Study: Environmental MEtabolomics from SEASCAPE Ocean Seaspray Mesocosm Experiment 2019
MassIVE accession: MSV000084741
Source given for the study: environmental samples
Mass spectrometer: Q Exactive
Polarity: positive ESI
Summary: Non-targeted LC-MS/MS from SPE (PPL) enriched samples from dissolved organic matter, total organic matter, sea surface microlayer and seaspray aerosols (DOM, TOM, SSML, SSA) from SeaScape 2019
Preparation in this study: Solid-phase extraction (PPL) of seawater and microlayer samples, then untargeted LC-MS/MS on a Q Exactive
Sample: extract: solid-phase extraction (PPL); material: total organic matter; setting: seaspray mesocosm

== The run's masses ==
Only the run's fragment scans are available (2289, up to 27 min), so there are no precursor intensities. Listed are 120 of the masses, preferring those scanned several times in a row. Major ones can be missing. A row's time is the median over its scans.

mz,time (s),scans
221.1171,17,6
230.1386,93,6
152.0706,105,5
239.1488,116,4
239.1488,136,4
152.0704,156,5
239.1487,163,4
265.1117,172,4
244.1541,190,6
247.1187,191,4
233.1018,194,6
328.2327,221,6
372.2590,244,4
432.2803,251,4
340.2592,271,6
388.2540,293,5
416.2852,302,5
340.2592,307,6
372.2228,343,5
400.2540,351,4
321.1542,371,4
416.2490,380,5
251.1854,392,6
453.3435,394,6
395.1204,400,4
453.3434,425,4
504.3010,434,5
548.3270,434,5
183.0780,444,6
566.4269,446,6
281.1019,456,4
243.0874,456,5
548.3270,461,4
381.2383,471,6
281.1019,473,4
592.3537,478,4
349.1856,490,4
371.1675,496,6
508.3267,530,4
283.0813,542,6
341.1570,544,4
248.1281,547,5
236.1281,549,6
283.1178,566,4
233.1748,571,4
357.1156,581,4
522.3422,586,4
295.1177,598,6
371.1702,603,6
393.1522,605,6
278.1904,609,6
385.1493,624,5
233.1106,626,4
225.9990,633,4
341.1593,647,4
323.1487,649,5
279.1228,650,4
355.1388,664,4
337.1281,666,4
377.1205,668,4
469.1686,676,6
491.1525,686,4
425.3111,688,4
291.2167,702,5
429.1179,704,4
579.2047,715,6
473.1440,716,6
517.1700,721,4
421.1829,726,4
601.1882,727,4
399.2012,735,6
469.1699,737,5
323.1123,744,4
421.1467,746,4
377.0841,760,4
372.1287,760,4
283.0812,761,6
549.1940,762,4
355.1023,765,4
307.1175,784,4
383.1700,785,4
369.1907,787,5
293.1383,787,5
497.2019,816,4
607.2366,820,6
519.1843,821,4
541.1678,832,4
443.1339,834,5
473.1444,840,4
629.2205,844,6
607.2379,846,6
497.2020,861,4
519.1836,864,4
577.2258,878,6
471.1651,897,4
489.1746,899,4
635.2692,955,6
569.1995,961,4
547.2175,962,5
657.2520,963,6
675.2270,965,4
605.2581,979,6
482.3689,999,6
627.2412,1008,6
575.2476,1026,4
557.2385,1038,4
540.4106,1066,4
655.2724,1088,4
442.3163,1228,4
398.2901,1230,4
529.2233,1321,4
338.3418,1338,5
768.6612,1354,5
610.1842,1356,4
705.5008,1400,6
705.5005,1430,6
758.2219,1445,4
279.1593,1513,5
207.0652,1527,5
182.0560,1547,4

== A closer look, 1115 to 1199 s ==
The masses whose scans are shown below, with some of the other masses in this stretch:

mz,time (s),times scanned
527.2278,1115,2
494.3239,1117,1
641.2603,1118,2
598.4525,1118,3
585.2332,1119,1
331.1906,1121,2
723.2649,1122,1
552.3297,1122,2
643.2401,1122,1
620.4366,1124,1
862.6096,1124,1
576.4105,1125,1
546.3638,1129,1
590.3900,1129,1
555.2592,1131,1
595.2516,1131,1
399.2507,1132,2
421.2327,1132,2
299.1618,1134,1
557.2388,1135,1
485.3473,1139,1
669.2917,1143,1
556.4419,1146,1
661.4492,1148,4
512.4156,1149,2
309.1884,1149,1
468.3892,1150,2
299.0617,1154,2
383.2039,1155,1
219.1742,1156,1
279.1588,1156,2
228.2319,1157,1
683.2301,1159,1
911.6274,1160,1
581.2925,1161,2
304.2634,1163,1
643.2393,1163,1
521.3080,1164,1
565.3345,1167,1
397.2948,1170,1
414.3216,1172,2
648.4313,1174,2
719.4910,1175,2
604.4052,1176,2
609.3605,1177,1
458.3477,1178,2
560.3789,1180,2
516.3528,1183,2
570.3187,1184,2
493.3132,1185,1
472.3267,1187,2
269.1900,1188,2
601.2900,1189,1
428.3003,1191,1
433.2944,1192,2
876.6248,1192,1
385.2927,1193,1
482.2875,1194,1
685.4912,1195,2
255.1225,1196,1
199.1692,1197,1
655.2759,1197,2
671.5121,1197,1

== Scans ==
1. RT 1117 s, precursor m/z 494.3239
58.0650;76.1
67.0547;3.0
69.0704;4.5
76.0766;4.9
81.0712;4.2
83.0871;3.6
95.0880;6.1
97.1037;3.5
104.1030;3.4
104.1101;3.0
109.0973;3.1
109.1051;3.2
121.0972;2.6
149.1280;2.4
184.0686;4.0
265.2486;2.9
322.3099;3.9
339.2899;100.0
C24H49NO7P+; most likely C24H48NO7P as [M+H]+. No structure assigned. Likely class: Glycerophospholipids. This scan alone may not settle the call.
Fragment ions:
- 58.0650 C3H8N+
- 69.0704 C5H9+
- 76.0766 C3H10NO+
- 339.2899 C21H39O3+ (C3H10NO4P lost)
Chance of each structure for C24H48NO7P [M+H]+:
- CCCCCCCCC=CCCCCCCCC(=O)OCC(O)COP(=O)(O)OCCNC (in silico), p=0.10
- not listed, p=0.90

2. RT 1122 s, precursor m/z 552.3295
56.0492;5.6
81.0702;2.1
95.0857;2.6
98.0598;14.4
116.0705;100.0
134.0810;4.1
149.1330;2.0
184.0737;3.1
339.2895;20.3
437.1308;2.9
C26H51NO9P+; most likely C26H50NO9P as [M+H]+. No structure assigned. Likely class: Glycerophospholipids.
Fragment ions:
- 56.0492 C3H6N+
- 98.0598 C5H8NO+
- 116.0705 C5H10NO2+
- 134.0810 C5H12NO3+
- 339.2895 C21H39O3+

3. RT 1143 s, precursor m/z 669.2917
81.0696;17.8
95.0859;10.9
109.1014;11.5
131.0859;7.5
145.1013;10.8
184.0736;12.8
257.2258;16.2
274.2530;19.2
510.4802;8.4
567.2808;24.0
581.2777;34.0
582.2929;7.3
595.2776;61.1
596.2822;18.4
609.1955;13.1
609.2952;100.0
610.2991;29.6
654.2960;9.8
Low-mass fragments fit 145.1013 C11H13+, 131.0859 C10H11+, 109.1014 C8H13+, 95.0859 C7H11+, 81.0696 C6H9+. No confident formula. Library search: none.

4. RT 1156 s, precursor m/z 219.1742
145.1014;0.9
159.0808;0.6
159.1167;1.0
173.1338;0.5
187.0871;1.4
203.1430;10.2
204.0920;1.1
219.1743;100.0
Composition C15H23O+; not identified further.
Fragment ions:
- 145.1014 C11H13+ (C4H10O lost)
- 159.1167 C12H15+ (C3H8O lost)
- 203.1430 C14H19O+ (CH4 lost)
- 219.1743 C15H23O+ precursor
Chance of each structure for C15H22O [M+H]+:
- 2-[1-methyl-2,4-bis(prop-1-en-2-yl)cyclohexyl]ethenone, C=C(C)C1CCC(C)(C=C=O)C(C(=C)C)C1, p=0.12
- not listed, p=0.88

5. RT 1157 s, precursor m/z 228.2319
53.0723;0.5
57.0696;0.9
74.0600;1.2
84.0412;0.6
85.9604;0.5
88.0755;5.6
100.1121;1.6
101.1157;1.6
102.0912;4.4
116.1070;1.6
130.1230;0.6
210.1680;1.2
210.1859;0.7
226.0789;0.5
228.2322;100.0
[M+H]+ of C14H29NO; probably Tetradecanamide, CCCCCCCCCCCCCC(N)=O or a near isomer. Likely class: Fatty Acyls.
Fragment ions:
- 57.0696 C4H9+ (C10H21NO lost)
- 74.0600 C3H8NO+ (C11H22 lost)
- 88.0755 C4H10NO+ (C10H20 lost)
- 100.1121 C6H14N+ (C8H16O lost)
- 102.0912 C5H12NO+ (C9H18 lost)
- 116.1070 C6H14NO+ (C8H16 lost)
- 130.1230 C7H16NO+ (C7H14 lost)
- 228.2322 C14H30NO+ precursor

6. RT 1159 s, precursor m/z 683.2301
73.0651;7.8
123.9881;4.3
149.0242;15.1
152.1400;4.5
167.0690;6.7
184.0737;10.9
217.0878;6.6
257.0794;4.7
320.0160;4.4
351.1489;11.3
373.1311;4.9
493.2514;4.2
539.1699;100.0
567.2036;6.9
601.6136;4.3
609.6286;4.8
Ion formula probably C33H40NaO14+. This scan alone may not settle the call.
Fragment ions:
- 73.0651 C4H9O+
- 149.0242 C8H5O3+
- 539.1699 C32H27O8+
- 567.2036 C25H36NaO13+ (C8H4O lost)

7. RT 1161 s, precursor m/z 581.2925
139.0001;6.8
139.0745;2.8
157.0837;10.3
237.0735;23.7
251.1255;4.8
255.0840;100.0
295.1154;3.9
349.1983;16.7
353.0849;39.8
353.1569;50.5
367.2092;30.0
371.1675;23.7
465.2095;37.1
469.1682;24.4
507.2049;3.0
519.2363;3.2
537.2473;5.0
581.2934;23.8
C28H46NaO11+; most likely C28H46O11 as [M+Na]+. No structure assigned.
Fragment ions:
- 139.0001 C4H4NaO4+
- 157.0837 C6H14NaO3+
- 237.0735 C10H14NaO5+
- 251.1255 C12H20NaO4+
- 255.0840 C10H16NaO6+
- 349.1983 C18H30NaO5+
- 353.0849 C14H18NaO9+
- 353.1569 C16H26NaO7+
- 367.2092 C18H32NaO6+
- 371.1675 C16H28NaO8+
- 465.2095 C22H34NaO9+ (C6H12O2 lost)
- 469.1682 C20H30NaO11+ (C8H16 lost)
- 581.2934 C28H46NaO11+ precursor

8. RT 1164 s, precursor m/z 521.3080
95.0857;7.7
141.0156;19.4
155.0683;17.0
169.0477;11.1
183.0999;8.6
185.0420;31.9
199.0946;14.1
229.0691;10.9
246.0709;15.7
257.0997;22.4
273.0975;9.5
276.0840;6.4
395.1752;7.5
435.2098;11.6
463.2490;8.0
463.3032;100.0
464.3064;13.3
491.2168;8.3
C27H46NaO8+; most likely C27H46O8 as [M+Na]+. No structure assigned. Likely class: Benzene and substituted derivatives.
Fragment ions:
- 95.0857 C7H11+
- 141.0156 C4H6NaO4+
- 155.0683 C6H12NaO3+
- 169.0477 C6H10NaO4+
- 183.0999 C8H16NaO3+
- 185.0420 C6H10NaO5+
- 199.0946 C8H16NaO4+
- 229.0691 C8H14NaO6+
- 257.0997 C10H18NaO6+
- 273.0975 C12H17O7+
- 463.3032 C25H44NaO6+ (C2H2O2 lost)

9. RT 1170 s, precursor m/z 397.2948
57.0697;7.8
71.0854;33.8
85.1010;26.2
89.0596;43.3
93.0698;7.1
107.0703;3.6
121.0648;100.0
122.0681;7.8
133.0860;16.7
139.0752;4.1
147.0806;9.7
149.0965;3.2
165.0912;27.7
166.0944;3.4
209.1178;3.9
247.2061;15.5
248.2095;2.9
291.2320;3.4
C23H41O5+; most likely C23H40O5 as [M+H]+. No structure assigned.
Fragment ions:
- 57.0697 C4H9+
- 71.0854 C5H11+
- 85.1010 C6H13+
- 93.0698 C7H9+
- 121.0648 C8H9O+
- 139.0752 C8H11O2+
- 147.0806 C10H11O+
- 165.0912 C10H13O2+
- 247.2061 C17H27O+ (C6H14O4 lost)
Chance of each structure for C23H40O5 [M+H]+:
- CCCCCCC(C)(C)c1ccc(OCCOCCOCCOCCO)cc1, p=0.17
- nonoxynol 4, CCCCCCCCCc1ccc(OCCOCCOCCOCCO)cc1, p=0.15
- not listed, p=0.68

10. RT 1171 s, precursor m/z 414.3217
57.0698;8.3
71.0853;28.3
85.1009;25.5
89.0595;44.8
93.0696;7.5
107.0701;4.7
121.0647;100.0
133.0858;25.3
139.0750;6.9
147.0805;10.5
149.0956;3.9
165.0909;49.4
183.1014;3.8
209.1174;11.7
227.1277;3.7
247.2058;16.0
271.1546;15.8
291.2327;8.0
Comes out with scan 9, and together they fit one molecule, C23H40O5, as [M+H]+ there and [M+NH4]+ here. Tentatively nonoxynol 4, CCCCCCCCCc1ccc(OCCOCCOCCOCCO)cc1 or a related isomer (C23H40O5, [M+NH4]+).
Fragment ions:
- 57.0698 C4H9+
- 71.0853 C5H11+
- 85.1009 C6H13+
- 93.0696 C7H9+
- 107.0701 C4H11O3+
- 121.0647 C8H9O+
- 139.0750 C8H11O2+
- 147.0805 C10H11O+
- 165.0909 C10H13O2+
- 209.1174 C12H17O3+
- 271.1546 C14H23O5+ (C9H21N lost)

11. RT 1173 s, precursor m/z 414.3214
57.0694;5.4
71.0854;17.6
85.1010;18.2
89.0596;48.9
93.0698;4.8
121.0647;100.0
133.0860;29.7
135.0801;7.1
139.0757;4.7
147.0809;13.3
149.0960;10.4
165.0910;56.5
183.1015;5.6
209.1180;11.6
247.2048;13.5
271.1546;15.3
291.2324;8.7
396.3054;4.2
Appears at about the same time as scan 9, and the two masses fit one molecule, C23H40O5, as [M+H]+ there and [M+NH4]+ here. Tentatively nonoxynol 4, CCCCCCCCCc1ccc(OCCOCCOCCOCCO)cc1 or a related isomer (C23H40O5, [M+NH4]+).
Fragment ions:
- 57.0694 C4H9+
- 71.0854 C5H11+
- 85.1010 C6H13+
- 93.0698 C7H9+
- 121.0647 C8H9O+
- 135.0801 C9H11O+
- 139.0757 C8H11O2+
- 147.0809 C10H11O+
- 149.0960 C10H13O+
- 165.0910 C10H13O2+
- 183.1015 C10H15O3+
- 209.1180 C12H17O3+
- 271.1546 C14H23O5+ (C9H21N lost)

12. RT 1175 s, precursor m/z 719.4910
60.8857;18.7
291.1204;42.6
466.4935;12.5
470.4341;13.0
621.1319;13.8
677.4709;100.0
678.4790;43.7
Ion formula probably C36H72NaO12+. This ion alone may not settle the call.

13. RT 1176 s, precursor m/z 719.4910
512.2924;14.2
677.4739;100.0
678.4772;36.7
Ion formula probably C36H72NaO12+. This ion alone may not settle the call.

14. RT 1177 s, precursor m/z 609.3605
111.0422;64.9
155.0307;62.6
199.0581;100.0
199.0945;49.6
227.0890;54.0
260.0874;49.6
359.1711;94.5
C31H54NaO10+; most likely C31H54O10 as [M+Na]+. No structure assigned. This scan alone may not settle the call.
Fragment ions:
- 111.0422 C4H8NaO2+
- 155.0307 C5H8NaO4+
- 199.0581 C7H12NaO5+
- 199.0945 C8H16NaO4+
- 227.0890 C9H16NaO5+
- 359.1711 C17H27O8+
Chance of each structure for C31H54O10 [M+Na]+:
- CCCCCCCCc1ccc(OCCOCCOCCOCCOCCOCCOCCOCC(=O)OC)cc1, p=0.13
- COC(=O)COCCOCCOCCOCCOCCOCCOCCOc1ccc(C(C)(C)CC(C)(C)C)cc1 (in silico), p=0.06
- not listed, p=0.81

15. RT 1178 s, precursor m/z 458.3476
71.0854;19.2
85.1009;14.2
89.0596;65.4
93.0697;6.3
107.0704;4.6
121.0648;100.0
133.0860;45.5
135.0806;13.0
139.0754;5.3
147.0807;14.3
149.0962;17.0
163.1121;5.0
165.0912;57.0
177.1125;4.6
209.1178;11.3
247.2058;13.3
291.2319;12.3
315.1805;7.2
Tentatively CCCCCCCCCc1ccc(OCCOCCOCCOCCOCCO)cc1 or a related isomer (C25H44O6, [M+NH4]+). Likely class: Benzene and substituted derivatives.
Fragment ions:
- 71.0854 C5H11+
- 85.1009 C6H13+
- 93.0697 C7H9+
- 107.0704 C4H11O3+
- 121.0648 C8H9O+
- 135.0806 C9H11O+
- 139.0754 C8H11O2+
- 147.0807 C10H11O+
- 149.0962 C10H13O+
- 163.1121 C11H15O+
- 165.0912 C10H13O2+
- 209.1178 C12H17O3+
- 247.2058 C17H27O+
- 315.1805 C16H27O6+ (C9H21N lost)
Chance of each structure for C25H44O6 [M+NH4]+:
- CCCCCCCCCc1ccc(OCCOCCOCCOCCOCCO)cc1, p=0.17
- CCCCCCC(C)(C)c1ccc(OCCOCCOCCOCCOCCO)cc1, p=0.13
- not listed, p=0.70

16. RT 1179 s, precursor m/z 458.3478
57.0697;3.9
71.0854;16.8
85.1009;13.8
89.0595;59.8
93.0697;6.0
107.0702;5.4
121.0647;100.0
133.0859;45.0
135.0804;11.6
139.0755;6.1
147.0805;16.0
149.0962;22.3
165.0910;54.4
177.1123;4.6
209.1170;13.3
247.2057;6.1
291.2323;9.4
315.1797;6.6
Tentatively CCCCCCCCCc1ccc(OCCOCCOCCOCCOCCO)cc1 or a related isomer (C25H44O6, [M+NH4]+). Likely class: Benzene and substituted derivatives.
Fragment ions:
- 71.0854 C5H11+
- 85.1009 C6H13+
- 93.0697 C7H9+
- 107.0702 C4H11O3+
- 121.0647 C8H9O+
- 135.0804 C9H11O+
- 139.0755 C8H11O2+
- 147.0805 C10H11O+
- 149.0962 C10H13O+
- 165.0910 C10H13O2+
- 209.1170 C12H17O3+
- 247.2057 C17H27O+
- 315.1797 C16H27O6+ (C9H21N lost)
Chance of each structure for C25H44O6 [M+NH4]+:
- CCCCCCCCCc1ccc(OCCOCCOCCOCCOCCO)cc1, p=0.17
- CCCCCCC(C)(C)c1ccc(OCCOCCOCCOCCOCCO)cc1, p=0.13
- not listed, p=0.70

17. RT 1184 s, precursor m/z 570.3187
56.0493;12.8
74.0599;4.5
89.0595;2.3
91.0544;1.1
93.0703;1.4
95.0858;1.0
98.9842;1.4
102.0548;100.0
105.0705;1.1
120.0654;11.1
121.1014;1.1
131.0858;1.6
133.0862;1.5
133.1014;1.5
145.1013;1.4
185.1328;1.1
Formula candidates: C29H49NO8P+, score 0.57. The first would be C29H48NO8P as [M+H]+. If C29H49NO8P+: assigned product ions: 120.0654 C4H10NO3+, 102.0548 C4H8NO2+, 74.0599 C3H8NO+, 56.0493 C3H6N+. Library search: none.

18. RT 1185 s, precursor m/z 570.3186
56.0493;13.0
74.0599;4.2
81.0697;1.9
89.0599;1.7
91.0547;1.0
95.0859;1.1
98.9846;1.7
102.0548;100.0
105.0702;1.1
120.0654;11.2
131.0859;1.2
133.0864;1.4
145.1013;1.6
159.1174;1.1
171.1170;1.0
Low-mass fragments fit 120.0654 C4H10NO3+, 102.0548 C4H8NO2+, 56.0493 C3H6N+. Formula candidates: C29H49NO8P+, score 0.48. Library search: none.

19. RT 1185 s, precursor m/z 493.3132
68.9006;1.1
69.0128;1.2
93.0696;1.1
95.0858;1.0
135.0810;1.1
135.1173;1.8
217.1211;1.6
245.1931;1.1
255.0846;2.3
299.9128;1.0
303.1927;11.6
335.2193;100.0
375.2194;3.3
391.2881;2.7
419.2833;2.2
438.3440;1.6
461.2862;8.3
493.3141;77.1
C26H46NaO7+; most likely C26H46O7 as [M+Na]+. No structure assigned.
Fragment ions:
- 303.1927 C17H28NaO3+ (C9H18O4 lost)
- 335.2193 C18H32NaO4+ (C8H14O3 lost)
- 461.2862 C25H42NaO6+ (CH4O lost)
- 493.3141 C26H46NaO7+ precursor

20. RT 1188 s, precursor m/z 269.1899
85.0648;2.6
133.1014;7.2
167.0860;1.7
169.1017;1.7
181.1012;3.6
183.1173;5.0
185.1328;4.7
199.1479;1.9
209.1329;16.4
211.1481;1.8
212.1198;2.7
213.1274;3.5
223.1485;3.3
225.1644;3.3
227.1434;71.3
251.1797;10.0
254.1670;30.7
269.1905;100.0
Composition C19H25O+; not identified further.
Fragment ions:
- 133.1014 C10H13+ (C9H12O lost)
- 181.1012 C14H13+ (C5H12O lost)
- 183.1173 C14H15+ (C5H10O lost)
- 185.1328 C14H17+ (C5H8O lost)
- 209.1329 C16H17+ (C3H8O lost)
- 213.1274 C15H17O+ (C4H8 lost)
- 223.1485 C17H19+ (C2H6O lost)
- 225.1644 C17H21+ (C2H4O lost)
- 227.1434 C16H19O+ (C3H6 lost)
- 251.1797 C19H23+ (H2O lost)
- 254.1670 C18H22O+•
- 269.1905 C19H25O+ precursor

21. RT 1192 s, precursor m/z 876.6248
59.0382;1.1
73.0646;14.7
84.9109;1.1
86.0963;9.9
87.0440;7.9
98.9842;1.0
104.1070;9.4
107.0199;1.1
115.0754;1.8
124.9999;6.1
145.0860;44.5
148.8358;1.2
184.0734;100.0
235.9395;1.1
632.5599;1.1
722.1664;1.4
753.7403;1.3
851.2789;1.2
Low-mass fragments fit 145.0860 C7H13O3+, 104.1070 C5H14NO+, 87.0440 C4H7O2+, 86.0963 C5H12N+, 73.0646 C4H9O+. No confident formula. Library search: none.

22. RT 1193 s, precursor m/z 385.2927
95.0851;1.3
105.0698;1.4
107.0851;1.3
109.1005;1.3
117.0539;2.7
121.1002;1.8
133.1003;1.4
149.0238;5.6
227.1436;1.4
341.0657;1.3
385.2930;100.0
Composition C20H42NaO5+; not identified further. Likely class: Organooxygen compounds. This ion alone may not settle the call.
Fragment ions:
- 95.0851 C7H11+
- 105.0698 C8H9+
- 107.0851 C8H11+
- 109.1005 C8H13+
- 117.0539 C5H9O3+
- 121.1002 C9H13+
- 133.1003 C10H13+
- 385.2930 C20H42NaO5+ precursor

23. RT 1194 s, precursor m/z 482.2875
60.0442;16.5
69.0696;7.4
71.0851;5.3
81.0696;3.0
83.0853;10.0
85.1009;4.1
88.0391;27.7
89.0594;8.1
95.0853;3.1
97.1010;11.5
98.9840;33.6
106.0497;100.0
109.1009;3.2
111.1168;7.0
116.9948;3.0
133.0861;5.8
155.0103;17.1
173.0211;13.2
Formula candidates: C22H45NO8P+, score 0.53. The first would be C22H44NO8P as [M+H]+. If C22H45NO8P+: fragment formulas: 173.0211 C3H10O6P+, 155.0103 C3H8O5P+, 133.0861 C6H13O3+, 111.1168 C8H15+, 106.0497 C3H8NO3+, 98.9840 H4O4P+, 97.1010 C7H13+, 89.0594 C4H9O2+, 88.0391 C3H6NO2+, 85.1009 C6H13+, 83.0853 C6H11+, 71.0851 C5H11+, 69.0696 C5H9+, 60.0442 C2H6NO+. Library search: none.

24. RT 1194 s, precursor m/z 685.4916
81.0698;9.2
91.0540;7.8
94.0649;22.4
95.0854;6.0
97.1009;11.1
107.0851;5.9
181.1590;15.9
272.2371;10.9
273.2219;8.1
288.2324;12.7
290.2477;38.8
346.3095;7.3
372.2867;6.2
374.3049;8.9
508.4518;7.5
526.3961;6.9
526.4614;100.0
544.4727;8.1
Likely the lipid PE-Cer 35:4;O3 (C37H69N2O7P, [M+H]+).
Fragment ions:
- 81.0698 C6H9+
- 91.0540 C7H7+
- 94.0649 C6H8N+
- 95.0854 C7H11+
- 97.1009 C7H13+
- 107.0851 C8H11+
- 181.1590 C12H21O+
- 272.2371 C19H30N+
- 273.2219 C19H29O+
- 288.2324 C19H30NO+
- 290.2477 C19H32NO+
- 346.3095 C23H40NO+
- 374.3049 C24H40NO2+
- 508.4518 C35H58NO+
- 526.4614 C35H60NO2+
- 544.4727 C35H62NO3+ (C2H8NO4P lost)

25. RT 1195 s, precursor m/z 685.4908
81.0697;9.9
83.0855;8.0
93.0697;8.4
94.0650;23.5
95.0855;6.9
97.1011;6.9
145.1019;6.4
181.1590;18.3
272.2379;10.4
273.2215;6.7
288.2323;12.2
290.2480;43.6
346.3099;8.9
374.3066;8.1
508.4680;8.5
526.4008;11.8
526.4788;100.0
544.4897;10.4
Composition C37H70N2O7P+; not identified further. Likely class: Organic phosphoric acids and derivatives. This scan alone may not settle the call.
Fragment ions:
- 81.0697 C6H9+
- 83.0855 C6H11+
- 93.0697 C7H9+
- 94.0650 C6H8N+
- 95.0855 C7H11+
- 97.1011 C7H13+
- 145.1019 C11H13+
- 181.1590 C12H21O+
- 272.2379 C19H30N+
- 273.2215 C19H29O+
- 288.2323 C19H30NO+
- 290.2480 C19H32NO+
- 346.3099 C23H40NO+
- 526.4008 C30H57NO4P+ (C7H13NO3 lost)

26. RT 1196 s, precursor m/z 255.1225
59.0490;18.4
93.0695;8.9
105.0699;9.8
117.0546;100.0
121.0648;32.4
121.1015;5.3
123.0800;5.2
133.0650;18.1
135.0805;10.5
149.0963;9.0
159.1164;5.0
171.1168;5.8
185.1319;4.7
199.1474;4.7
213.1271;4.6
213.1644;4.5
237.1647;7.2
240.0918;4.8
Composition C13H19O5+; not identified further.
Fragment ions:
- 59.0490 C3H7O+ (C10H12O4 lost)
- 93.0695 C7H9+ (C6H10O5 lost)
- 105.0699 C8H9+ (C5H10O5 lost)
- 117.0546 C5H9O3+ (C8H10O2 lost)
- 121.0648 C8H9O+ (C5H10O4 lost)
- 121.1015 C9H13+ (C4H6O5 lost)
- 123.0800 C8H11O+ (C5H8O4 lost)
- 133.0650 C9H9O+ (C4H10O4 lost)
- 135.0805 C9H11O+ (C4H8O4 lost)
- 149.0963 C10H13O+ (C3H6O4 lost)
- 159.1164 C12H15+ (CH4O5 lost)

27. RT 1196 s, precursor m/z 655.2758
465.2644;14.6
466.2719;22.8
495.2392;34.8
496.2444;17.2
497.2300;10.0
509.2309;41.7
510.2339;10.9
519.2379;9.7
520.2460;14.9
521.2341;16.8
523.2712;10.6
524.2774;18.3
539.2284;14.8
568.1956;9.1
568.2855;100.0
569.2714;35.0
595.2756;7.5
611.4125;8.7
Ion formula probably C36H39N4O8+. This scan alone may not settle the call.
Fragment ions:
- 466.2719 C30H34N4O+•
- 497.2300 C30H31N3O4+•
- 521.2341 C35H29N4O+
- 523.2712 C32H35N4O3+ (C4H4O5 lost)
- 524.2774 C32H36N4O3+•
- 539.2284 C31H31N4O5+ (C5H8O3 lost)
- 568.1956 C33H30NO8+ (C3H9N3 lost)

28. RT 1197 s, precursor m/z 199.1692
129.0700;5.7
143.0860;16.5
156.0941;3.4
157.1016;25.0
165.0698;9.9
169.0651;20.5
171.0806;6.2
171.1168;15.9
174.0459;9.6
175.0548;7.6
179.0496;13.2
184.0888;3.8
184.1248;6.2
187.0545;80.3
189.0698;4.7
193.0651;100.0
Ion formula probably C12H23O2+. The call may need more than this one scan.

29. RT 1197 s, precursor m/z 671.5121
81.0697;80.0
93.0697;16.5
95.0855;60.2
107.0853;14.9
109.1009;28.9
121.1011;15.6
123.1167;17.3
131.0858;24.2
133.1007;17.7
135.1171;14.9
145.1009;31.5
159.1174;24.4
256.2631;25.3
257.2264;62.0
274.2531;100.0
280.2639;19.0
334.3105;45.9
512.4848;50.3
Low-mass fragments fit 145.1009 C11H13+, 135.1171 C10H15+, 133.1007 C10H13+, 131.0858 C10H11+, 123.1167 C9H15+, 121.1011 C9H13+, 109.1009 C8H13+, 107.0853 C8H11+, 95.0855 C7H11+, 93.0697 C7H9+, 81.0697 C6H9+. No confident formula. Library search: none.

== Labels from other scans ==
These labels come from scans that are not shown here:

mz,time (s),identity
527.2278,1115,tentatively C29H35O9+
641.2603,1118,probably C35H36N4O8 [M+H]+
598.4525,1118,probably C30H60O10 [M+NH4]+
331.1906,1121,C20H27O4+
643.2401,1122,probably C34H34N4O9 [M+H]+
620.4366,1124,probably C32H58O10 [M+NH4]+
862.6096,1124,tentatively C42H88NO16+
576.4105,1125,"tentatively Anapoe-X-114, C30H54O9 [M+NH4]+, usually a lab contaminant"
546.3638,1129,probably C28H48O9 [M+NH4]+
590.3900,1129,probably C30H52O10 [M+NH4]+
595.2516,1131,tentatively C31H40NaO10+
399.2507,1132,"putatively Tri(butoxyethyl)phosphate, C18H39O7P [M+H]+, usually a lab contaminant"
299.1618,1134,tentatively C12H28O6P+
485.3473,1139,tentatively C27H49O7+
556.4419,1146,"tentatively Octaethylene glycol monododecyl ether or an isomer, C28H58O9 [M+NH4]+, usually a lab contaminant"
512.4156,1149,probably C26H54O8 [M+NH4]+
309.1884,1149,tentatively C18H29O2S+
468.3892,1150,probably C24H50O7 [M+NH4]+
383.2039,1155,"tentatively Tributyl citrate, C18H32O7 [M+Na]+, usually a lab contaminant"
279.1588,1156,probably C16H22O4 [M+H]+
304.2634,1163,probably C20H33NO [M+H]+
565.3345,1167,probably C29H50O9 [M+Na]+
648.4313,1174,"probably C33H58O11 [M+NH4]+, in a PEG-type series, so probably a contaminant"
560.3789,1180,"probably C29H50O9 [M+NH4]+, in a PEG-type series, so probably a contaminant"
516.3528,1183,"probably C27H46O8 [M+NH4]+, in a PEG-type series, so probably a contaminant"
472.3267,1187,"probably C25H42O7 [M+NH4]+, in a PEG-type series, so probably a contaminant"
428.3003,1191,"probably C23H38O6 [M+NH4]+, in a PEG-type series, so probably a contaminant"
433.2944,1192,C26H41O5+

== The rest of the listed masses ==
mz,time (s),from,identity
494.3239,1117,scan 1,probably C24H48NO7P [M+H]+
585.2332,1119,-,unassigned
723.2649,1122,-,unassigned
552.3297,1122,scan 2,probably C26H50NO9P [M+H]+
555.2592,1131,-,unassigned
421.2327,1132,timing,"probably [M+Na]+ of the molecule that gives 399.2507 (putatively Tri(butoxyethyl)phosphate), usually a lab contaminant"
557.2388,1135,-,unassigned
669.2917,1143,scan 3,unassigned
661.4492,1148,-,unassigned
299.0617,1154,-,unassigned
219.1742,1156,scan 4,C15H23O+
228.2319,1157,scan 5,"likely Tetradecanamide or an isomer, C14H29NO [M+H]+, usually a lab contaminant"
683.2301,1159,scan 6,tentatively C33H40NaO14+
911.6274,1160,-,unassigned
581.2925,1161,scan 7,probably C28H46O11 [M+Na]+
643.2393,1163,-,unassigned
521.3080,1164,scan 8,probably C27H46O8 [M+Na]+
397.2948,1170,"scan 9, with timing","probably [M+H]+ of the molecule that gives 414.3216 (tentatively nonoxynol 4 or an isomer), usually a lab contaminant"
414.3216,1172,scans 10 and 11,"tentatively nonoxynol 4 or an isomer, C23H40O5 [M+NH4]+, usually a lab contaminant"
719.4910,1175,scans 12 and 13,tentatively C36H72NaO12+
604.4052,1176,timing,probably [M+NH4]+ of the molecule that gives 609.3605 (C31H54O10)
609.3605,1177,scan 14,probably C31H54O10 [M+Na]+
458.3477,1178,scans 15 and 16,"tentatively CCCCCCCCCc1ccc(OCCOCCOCCOCCOCCO)cc1 or an isomer, C25H44O6 [M+NH4]+, usually a lab contaminant"
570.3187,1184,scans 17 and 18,unassigned
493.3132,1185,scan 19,probably C26H46O7 [M+Na]+
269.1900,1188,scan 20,C19H25O+
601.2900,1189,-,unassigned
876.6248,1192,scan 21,unassigned
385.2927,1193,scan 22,probably C20H42NaO5+
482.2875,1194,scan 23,unassigned
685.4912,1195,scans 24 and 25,"likely PE-Cer 35:4;O3, C37H69N2O7P [M+H]+"
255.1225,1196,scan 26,C13H19O5+
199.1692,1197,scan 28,tentatively C12H23O2+
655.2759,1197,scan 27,tentatively C36H39N4O8+
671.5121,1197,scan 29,unassigned

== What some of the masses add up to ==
- At 1132 s, 2 masses probably come from one molecule, putatively Tri(butoxyethyl)phosphate (C18H39O7P), usually a lab contaminant: 399.2507 [M+H]+ and 421.2327 [M+Na]+.
- At 1172 s, 2 masses probably come from one molecule, tentatively nonoxynol 4 or an isomer (C23H40O5), usually a lab contaminant: 414.3216 [M+NH4]+ and 397.2948 [M+H]+.
- At 1177 s, 2 masses probably come from one molecule, C31H54O10: 609.3605 [M+Na]+ and 604.4052 [M+NH4]+.